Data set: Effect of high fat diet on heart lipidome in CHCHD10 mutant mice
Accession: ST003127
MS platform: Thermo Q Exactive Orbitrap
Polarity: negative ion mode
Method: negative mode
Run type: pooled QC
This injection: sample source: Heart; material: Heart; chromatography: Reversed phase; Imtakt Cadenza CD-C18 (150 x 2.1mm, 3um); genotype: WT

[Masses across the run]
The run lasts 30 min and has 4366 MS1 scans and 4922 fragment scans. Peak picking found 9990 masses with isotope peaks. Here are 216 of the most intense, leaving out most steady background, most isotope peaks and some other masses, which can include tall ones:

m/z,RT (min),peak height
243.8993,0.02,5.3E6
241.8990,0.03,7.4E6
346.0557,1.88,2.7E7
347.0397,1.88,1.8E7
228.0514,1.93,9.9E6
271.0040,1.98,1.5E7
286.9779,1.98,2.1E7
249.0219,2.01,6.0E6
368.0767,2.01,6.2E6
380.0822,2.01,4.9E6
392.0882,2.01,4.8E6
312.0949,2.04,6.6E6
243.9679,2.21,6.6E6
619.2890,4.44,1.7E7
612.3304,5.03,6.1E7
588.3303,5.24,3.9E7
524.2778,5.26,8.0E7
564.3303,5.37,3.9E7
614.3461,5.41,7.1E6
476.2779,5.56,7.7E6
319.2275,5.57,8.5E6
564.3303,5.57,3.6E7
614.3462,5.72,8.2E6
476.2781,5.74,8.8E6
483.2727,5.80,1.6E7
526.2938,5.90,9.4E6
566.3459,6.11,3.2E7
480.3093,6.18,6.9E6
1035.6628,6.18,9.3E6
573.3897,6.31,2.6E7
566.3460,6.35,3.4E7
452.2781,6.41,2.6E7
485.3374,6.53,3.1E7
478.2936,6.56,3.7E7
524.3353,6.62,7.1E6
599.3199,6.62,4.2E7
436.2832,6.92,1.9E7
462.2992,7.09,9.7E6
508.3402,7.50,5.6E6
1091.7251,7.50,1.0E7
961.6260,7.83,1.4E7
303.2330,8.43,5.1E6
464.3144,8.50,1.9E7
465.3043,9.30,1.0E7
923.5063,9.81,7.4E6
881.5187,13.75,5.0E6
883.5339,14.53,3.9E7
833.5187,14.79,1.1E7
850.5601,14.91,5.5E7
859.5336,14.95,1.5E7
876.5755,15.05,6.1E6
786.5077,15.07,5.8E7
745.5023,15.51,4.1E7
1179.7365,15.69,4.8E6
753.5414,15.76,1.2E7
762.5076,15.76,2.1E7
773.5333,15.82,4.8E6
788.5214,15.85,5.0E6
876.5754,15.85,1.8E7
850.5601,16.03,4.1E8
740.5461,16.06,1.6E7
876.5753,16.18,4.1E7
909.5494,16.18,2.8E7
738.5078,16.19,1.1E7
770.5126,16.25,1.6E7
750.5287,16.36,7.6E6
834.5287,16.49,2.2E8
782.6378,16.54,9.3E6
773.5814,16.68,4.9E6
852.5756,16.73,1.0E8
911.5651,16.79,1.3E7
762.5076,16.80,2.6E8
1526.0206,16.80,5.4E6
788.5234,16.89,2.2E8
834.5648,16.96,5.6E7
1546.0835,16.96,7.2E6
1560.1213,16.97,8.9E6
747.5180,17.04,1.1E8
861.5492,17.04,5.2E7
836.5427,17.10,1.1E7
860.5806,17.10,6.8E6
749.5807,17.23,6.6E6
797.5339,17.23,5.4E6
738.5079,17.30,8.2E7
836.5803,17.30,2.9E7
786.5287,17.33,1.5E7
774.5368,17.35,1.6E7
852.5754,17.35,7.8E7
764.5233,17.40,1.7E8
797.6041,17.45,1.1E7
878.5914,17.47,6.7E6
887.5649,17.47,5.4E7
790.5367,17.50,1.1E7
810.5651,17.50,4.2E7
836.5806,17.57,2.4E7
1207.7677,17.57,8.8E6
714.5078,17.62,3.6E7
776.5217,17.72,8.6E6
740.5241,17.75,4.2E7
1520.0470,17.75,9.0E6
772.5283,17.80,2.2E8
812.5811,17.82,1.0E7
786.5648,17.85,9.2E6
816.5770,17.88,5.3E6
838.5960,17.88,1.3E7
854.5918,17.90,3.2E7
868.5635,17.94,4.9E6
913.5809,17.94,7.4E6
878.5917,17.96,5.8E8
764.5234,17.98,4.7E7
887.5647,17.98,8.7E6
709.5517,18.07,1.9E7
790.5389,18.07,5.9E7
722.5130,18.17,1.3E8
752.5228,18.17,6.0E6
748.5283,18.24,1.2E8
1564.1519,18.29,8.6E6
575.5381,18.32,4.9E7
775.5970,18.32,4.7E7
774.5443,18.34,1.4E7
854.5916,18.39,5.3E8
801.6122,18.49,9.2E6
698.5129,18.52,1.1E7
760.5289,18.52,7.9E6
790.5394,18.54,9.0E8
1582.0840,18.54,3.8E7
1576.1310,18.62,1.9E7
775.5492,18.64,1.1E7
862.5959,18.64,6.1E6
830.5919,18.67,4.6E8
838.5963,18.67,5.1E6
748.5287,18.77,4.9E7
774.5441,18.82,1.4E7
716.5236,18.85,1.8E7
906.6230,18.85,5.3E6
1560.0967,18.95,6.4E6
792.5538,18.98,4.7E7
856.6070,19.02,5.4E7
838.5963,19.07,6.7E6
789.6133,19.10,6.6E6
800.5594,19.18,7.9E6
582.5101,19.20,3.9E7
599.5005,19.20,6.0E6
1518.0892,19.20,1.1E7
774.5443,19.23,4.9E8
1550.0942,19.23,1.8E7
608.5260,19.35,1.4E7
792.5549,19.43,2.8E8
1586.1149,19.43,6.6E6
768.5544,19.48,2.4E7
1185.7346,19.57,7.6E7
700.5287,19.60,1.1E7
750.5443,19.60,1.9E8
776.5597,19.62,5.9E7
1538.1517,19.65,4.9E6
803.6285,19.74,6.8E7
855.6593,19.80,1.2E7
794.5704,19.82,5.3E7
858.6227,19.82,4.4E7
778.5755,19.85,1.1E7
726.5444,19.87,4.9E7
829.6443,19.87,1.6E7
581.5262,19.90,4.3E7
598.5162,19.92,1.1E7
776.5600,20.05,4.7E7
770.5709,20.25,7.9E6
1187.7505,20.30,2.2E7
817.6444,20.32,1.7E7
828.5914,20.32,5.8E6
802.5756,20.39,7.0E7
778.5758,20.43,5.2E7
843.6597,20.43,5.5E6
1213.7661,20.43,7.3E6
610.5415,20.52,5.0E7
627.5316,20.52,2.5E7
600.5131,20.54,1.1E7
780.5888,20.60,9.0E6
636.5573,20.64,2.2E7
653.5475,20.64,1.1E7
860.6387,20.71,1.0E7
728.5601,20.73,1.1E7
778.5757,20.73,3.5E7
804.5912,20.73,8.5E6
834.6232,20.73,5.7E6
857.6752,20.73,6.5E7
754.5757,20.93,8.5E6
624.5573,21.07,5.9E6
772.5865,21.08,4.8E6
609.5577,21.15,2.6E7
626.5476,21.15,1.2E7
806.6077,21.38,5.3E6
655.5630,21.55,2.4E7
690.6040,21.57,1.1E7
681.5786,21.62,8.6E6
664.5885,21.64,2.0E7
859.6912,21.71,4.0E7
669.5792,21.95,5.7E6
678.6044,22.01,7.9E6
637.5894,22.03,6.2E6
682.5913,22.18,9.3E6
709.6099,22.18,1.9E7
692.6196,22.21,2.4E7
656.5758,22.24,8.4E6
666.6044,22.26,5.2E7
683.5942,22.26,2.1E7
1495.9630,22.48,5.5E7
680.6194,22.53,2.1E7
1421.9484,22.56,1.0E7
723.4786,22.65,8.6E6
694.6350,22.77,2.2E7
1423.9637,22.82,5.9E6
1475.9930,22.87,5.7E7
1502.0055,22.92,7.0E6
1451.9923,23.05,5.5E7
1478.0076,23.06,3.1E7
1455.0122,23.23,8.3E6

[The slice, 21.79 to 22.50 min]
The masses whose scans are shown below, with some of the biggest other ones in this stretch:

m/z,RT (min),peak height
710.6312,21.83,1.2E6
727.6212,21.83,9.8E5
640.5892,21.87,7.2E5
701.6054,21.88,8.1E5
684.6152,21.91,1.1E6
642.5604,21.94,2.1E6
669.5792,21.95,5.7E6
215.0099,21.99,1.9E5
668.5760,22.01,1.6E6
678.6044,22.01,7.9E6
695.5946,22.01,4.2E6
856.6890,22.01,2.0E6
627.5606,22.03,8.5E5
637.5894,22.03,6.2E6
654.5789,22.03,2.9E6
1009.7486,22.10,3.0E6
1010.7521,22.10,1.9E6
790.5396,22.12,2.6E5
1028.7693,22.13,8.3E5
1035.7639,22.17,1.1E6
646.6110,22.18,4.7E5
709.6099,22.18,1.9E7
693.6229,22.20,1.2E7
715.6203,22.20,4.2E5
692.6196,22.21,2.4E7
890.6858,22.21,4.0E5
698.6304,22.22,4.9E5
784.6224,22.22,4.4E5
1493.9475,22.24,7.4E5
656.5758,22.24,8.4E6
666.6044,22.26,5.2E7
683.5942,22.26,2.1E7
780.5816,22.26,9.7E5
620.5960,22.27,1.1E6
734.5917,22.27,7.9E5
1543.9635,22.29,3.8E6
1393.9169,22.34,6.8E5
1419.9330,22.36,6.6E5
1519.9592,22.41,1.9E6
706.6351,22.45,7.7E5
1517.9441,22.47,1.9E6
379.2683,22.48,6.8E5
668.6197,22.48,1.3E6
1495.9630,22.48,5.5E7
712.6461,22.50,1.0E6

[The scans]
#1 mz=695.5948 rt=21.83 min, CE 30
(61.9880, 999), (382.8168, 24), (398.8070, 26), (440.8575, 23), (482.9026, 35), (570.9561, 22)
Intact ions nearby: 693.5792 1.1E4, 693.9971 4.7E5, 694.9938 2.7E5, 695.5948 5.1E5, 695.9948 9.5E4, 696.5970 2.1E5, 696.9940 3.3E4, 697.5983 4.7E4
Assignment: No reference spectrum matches. Formula candidates: C41H79N2O6- 0.35.

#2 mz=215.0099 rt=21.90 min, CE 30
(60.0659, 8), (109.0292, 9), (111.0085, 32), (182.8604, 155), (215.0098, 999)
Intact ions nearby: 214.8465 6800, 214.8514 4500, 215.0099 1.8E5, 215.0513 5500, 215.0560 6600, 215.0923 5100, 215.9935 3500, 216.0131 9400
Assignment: Best ion formula, uncertain: C10H3N2O4-. A better scan would help confirm this.

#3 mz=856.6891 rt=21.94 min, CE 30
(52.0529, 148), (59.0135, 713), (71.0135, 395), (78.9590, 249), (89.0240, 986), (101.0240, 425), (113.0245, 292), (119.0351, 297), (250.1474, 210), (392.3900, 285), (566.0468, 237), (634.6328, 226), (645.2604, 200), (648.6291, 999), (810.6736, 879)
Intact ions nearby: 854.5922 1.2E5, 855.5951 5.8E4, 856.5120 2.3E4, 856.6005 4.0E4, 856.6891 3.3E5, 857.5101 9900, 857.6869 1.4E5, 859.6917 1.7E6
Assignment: Lipid HexCer 42:1;O2 (C48H93NO8, [M+HCOO]-); chains and positions are not fixed. A better scan would help confirm this.
Peak formulas, by exact mass:
648.6291 C42H82NO3-
392.3900 C26H50NO-
119.0351 C4H7O4-
113.0245 C5H5O3-
101.0240 C4H5O3-
89.0240 C3H5O3-
71.0135 C3H3O2-
59.0135 C2H3O2-

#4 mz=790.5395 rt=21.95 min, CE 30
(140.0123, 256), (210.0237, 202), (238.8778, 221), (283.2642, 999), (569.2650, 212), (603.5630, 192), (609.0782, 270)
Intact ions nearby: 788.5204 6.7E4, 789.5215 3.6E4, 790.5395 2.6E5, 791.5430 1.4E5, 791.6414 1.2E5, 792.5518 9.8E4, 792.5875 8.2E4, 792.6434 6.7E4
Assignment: C45H77NO8P-; most likely C45H78NO8P as [M-H]-. No structure assigned. Class: Glycerophospholipids.
Peak formulas, by exact mass:
283.2642 C18H35O2-
140.0123 C2H7NO4P-

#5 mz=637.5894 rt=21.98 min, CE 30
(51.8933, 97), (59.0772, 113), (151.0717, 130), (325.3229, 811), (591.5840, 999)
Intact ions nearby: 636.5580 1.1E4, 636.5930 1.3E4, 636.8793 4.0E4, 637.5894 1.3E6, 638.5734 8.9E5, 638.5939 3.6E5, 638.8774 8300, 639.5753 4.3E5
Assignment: Ion formula C39H77N2O4-; adduct and structure open.
Peak formulas, by exact mass:
591.5840 C38H75N2O2-
325.3229 C20H41N2O-
151.0717 C4H11N2O4-

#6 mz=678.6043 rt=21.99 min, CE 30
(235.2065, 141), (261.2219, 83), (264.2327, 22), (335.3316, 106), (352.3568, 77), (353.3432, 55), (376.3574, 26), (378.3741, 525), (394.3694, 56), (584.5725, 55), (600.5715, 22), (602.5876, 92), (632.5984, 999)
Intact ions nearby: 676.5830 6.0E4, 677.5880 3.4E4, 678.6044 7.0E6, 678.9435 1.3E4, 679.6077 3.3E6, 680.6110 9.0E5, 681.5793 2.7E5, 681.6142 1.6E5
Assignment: Ion formula C42H80NO5-; adduct and structure open.
Peak formulas, by exact mass:
632.5984 C41H78NO3-
602.5876 C40H76NO2-
394.3694 C25H48NO2-
378.3741 C25H48NO-
353.3432 C23H45O2-
335.3316 C23H43O-
261.2219 C18H29O-
235.2065 C16H27O-

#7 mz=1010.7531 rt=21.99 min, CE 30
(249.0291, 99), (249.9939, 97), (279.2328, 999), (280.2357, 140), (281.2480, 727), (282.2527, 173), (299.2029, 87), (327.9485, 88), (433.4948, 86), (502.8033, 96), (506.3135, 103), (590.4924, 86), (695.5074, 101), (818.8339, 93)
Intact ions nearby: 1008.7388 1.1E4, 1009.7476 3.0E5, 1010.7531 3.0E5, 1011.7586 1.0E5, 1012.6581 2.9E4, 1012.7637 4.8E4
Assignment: C58H106O11P-; most likely C58H107O11P as [M-H]-. No structure assigned. Class: Glycerophospholipids. The selected precursor is its M+1 isotope peak.

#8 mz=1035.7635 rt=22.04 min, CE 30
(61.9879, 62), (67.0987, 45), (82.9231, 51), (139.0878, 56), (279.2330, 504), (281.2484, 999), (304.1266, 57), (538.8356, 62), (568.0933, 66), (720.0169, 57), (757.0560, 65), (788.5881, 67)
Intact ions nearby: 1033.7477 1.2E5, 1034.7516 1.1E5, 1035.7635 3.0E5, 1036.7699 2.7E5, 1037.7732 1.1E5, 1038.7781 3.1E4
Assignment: C60H108O11P-; most likely C60H109O11P as [M-H]-. No structure assigned. A better scan would help confirm this.
Peak formulas, by exact mass:
281.2484 C18H33O2-
279.2330 C18H31O2-
Candidates for C60H109O11P [M-H]-, with the chance of each:
0.16 CCCCCC=CCC=CCCCCCCCC(=O)OC(COC(=O)CCCCCCCC=CCCCCCCCC)COP(=O)(O)OCC(CO)OC(=O)CCCCCCCC=CCCCCCCCC
0.08 CCCCCC=CCC=CCCCCCCCC(=O)OCC(COP(=O)(O)OCC(CO)OC(=O)CCCCCCCC=CCCCCCCCC)OC(=O)CCCCCCCC=CCCCCCCCC
0.03 CCCC=CCC=CCCCCCCCC(=O)OC(CO)COP(=O)(O)OCC(COC(=O)CCCCCCCC=CCCCCCCCC)OC(=O)CCCCCCCCCC=CCCCCCCCC
0.73 other

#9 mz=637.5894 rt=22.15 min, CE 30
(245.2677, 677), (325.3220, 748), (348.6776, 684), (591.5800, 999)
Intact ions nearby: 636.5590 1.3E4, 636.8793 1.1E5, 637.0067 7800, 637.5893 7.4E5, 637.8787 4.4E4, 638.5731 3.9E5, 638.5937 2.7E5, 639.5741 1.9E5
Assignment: Best ion formula, uncertain: C39H77N2O4-.

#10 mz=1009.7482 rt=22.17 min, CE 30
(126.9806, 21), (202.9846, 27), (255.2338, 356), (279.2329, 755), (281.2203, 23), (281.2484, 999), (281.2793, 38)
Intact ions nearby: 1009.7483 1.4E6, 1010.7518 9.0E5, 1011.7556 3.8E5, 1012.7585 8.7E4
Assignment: C58H106O11P-; most likely C58H107O11P as [M-H]-. No structure assigned. Class: Glycerophospholipids.
Peak formulas, by exact mass:
281.2484 C18H33O2-
279.2329 C18H31O2-
255.2338 C16H31O2-

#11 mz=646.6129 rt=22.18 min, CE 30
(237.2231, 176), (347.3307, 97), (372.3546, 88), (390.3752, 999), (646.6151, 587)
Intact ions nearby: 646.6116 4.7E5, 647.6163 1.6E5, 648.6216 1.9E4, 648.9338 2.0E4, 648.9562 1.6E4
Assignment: Likely the lipid Cer 42:2;O2 (C42H81NO3, [M-H]-). A better scan would help confirm this.
Peak formulas, by exact mass:
646.6151 precursor
390.3752 C26H48NO-
237.2231 C16H29O-

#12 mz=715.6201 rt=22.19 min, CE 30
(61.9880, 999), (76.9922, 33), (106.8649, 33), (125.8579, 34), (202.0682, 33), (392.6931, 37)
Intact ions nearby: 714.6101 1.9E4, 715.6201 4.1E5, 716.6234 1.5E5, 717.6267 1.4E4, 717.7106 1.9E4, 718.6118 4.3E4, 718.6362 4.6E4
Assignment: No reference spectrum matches. Formula candidates: C41H83N2O7- 0.23.

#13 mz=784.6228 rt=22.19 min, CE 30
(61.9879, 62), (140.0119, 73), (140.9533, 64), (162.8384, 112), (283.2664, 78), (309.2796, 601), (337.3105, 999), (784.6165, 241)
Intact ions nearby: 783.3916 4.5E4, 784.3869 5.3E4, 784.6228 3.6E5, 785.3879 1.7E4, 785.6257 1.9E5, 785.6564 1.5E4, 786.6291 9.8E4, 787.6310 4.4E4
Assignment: C45H87NO7P-; most likely C45H88NO7P as [M-H]-. No structure assigned. Class: Glycerophospholipids.
Peak formulas, by exact mass:
784.6165 precursor
337.3105 C22H41O2-
309.2796 C20H37O2-
140.0119 C2H7NO4P-

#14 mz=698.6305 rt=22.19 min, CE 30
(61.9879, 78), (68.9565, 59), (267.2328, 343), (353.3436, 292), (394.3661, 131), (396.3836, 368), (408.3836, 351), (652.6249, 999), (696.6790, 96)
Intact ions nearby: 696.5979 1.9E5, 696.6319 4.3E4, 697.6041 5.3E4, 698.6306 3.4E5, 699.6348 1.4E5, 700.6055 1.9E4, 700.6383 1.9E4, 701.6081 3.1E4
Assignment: Ion formula C42H84NO6-; adduct and structure open. Class: Sphingolipids.
Peak formulas, by exact mass:
652.6249 C41H82NO4-
408.3836 C26H50NO2-
396.3836 C25H50NO2-
267.2328 C17H31O2-

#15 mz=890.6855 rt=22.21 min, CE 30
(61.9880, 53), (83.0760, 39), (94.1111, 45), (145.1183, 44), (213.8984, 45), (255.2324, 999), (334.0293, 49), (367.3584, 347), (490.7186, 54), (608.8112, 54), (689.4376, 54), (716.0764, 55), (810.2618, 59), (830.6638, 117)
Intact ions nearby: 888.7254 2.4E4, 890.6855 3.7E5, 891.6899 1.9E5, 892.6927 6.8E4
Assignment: PC 16:0_24:0, C48H96NO8P, [M+HCOO]-; phosphatidylcholine by its class-specific fragments.
Peak formulas, by exact mass:
830.6638 C47H93NO8P-
367.3584 C24H47O2-
255.2324 C16H31O2-

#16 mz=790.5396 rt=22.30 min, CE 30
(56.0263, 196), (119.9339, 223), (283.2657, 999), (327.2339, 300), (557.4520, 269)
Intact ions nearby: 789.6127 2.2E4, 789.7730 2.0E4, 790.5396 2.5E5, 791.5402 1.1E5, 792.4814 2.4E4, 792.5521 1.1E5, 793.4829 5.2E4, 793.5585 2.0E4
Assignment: Best ion formula, uncertain: C45H77NO8P-. A better scan would help confirm this.

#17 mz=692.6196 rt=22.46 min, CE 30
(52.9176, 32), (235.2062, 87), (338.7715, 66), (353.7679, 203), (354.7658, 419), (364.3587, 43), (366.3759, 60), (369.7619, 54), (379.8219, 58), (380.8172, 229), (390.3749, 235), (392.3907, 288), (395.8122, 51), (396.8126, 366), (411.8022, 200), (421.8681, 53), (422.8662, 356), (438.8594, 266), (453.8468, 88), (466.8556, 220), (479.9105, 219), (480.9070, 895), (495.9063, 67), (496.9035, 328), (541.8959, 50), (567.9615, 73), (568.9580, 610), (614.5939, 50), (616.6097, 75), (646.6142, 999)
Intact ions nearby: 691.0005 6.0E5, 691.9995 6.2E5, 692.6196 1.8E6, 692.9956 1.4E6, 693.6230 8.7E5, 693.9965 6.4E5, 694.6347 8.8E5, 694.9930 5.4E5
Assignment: Ion formula C43H82NO5-; adduct and structure open. Much of the strong signal is not assigned to this ion. The spectrum may be mixed.

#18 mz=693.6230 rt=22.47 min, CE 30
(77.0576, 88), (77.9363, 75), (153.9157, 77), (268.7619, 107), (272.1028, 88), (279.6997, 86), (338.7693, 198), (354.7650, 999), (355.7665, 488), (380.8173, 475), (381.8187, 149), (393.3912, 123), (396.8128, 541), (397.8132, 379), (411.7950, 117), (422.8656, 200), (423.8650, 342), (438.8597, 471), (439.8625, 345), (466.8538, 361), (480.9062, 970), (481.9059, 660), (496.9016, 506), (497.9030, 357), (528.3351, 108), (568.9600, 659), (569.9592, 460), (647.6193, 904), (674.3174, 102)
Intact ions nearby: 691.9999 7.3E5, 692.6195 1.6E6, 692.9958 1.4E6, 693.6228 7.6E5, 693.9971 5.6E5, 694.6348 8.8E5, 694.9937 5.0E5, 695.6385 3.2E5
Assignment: Ion formula C43H82NO5-; adduct and structure open. The selected precursor is its M+1 isotope peak. The spectrum may be mixed.

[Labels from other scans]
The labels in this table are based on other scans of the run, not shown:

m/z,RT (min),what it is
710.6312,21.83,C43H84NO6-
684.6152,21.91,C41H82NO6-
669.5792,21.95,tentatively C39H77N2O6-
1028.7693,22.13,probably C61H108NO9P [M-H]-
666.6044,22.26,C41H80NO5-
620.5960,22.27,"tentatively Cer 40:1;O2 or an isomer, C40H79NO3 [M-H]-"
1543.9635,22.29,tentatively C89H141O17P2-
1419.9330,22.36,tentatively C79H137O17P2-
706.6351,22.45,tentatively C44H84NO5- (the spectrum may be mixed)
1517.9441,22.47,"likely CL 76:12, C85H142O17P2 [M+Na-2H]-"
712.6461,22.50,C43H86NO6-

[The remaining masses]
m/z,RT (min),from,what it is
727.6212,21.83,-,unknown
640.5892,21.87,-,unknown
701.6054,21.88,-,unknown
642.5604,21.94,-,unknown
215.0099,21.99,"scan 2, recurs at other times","tentatively C10H3N2O4- (perhaps background, or a peak's tail)"
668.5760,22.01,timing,probably [M+Cl]- of the molecule that gives 678.6044 (C41H79NO3)
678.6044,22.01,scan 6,"C42H80NO5-, which with 668.5760, 695.5946 and 654.5789 fits [M+HCOO]- of C41H79NO3"
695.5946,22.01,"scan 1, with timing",probably [M+NO3]- of the molecule that gives 678.6044 (C41H79NO3)
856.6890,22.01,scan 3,"likely HexCer 42:1;O2, C48H93NO8 [M+HCOO]-"
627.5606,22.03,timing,probably [M+Cl]- of the molecule that gives 637.5894 (C38H76N2O2)
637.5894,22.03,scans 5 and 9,"C39H77N2O4-, which with 627.5606 fits [M+HCOO]- of C38H76N2O2"
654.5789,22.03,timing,probably [M+Na-2H]- of the molecule that gives 678.6044 (C41H79NO3)
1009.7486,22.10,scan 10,probably C58H107O11P [M-H]-
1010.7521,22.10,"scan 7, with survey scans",probably an isotope peak of 1009.7486
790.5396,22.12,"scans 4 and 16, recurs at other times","probably C45H78NO8P [M-H]- (perhaps background, or a peak's tail)"
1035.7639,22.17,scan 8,probably C60H109O11P [M-H]-
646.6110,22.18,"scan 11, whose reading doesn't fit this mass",unknown
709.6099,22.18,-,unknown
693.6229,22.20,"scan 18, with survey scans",probably an isotope peak of 692.6196
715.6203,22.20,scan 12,unknown
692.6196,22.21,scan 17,probably C43H82NO5- (the spectrum may be mixed)
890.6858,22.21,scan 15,"PC 16:0_24:0, C48H96NO8P [M+HCOO]-"
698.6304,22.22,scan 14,C42H84NO6-
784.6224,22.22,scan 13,probably C45H88NO7P [M-H]-
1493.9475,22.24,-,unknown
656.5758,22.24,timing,probably [M+Cl]- of the molecule that gives 666.6044 (C40H79NO3)
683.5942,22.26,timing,probably [M+NO3]- of the molecule that gives 620.5960 (tentatively Cer 40:1;O2 or an isomer)
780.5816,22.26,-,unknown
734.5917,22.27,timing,probably [M+CF3COO]- of the molecule that gives 620.5960 (tentatively Cer 40:1;O2 or an isomer)
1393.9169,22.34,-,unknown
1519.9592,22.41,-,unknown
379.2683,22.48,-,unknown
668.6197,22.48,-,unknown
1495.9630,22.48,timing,probably [M-H]- of the molecule that gives 1517.9441 (likely CL 76:12)

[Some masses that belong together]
- At 22.01 min, 4 masses probably come from one molecule, C41H79NO3: 678.6044 [M+HCOO]-, 668.5760 [M+Cl]-, 695.5946 [M+NO3]- and 654.5789 [M+Na-2H]-.
- At 22.03 min, 2 masses probably come from one molecule, C38H76N2O2: 637.5894 [M+HCOO]- and 627.5606 [M+Cl]-.
- At 22.26 min, 2 masses probably come from one molecule, C40H79NO3: 666.6044 [M+HCOO]- and 656.5758 [M+Cl]-.
- At 22.27 min, 3 masses probably come from one molecule, tentatively Cer 40:1;O2 or an isomer (C40H79NO3): 620.5960 [M-H]-, 683.5942 [M+NO3]- and 734.5917 [M+CF3COO]-.
- At 22.47 min, 2 masses probably come from one molecule, likely CL 76:12 (C85H142O17P2): 1517.9441 [M+Na-2H]- and 1495.9630 [M-H]-.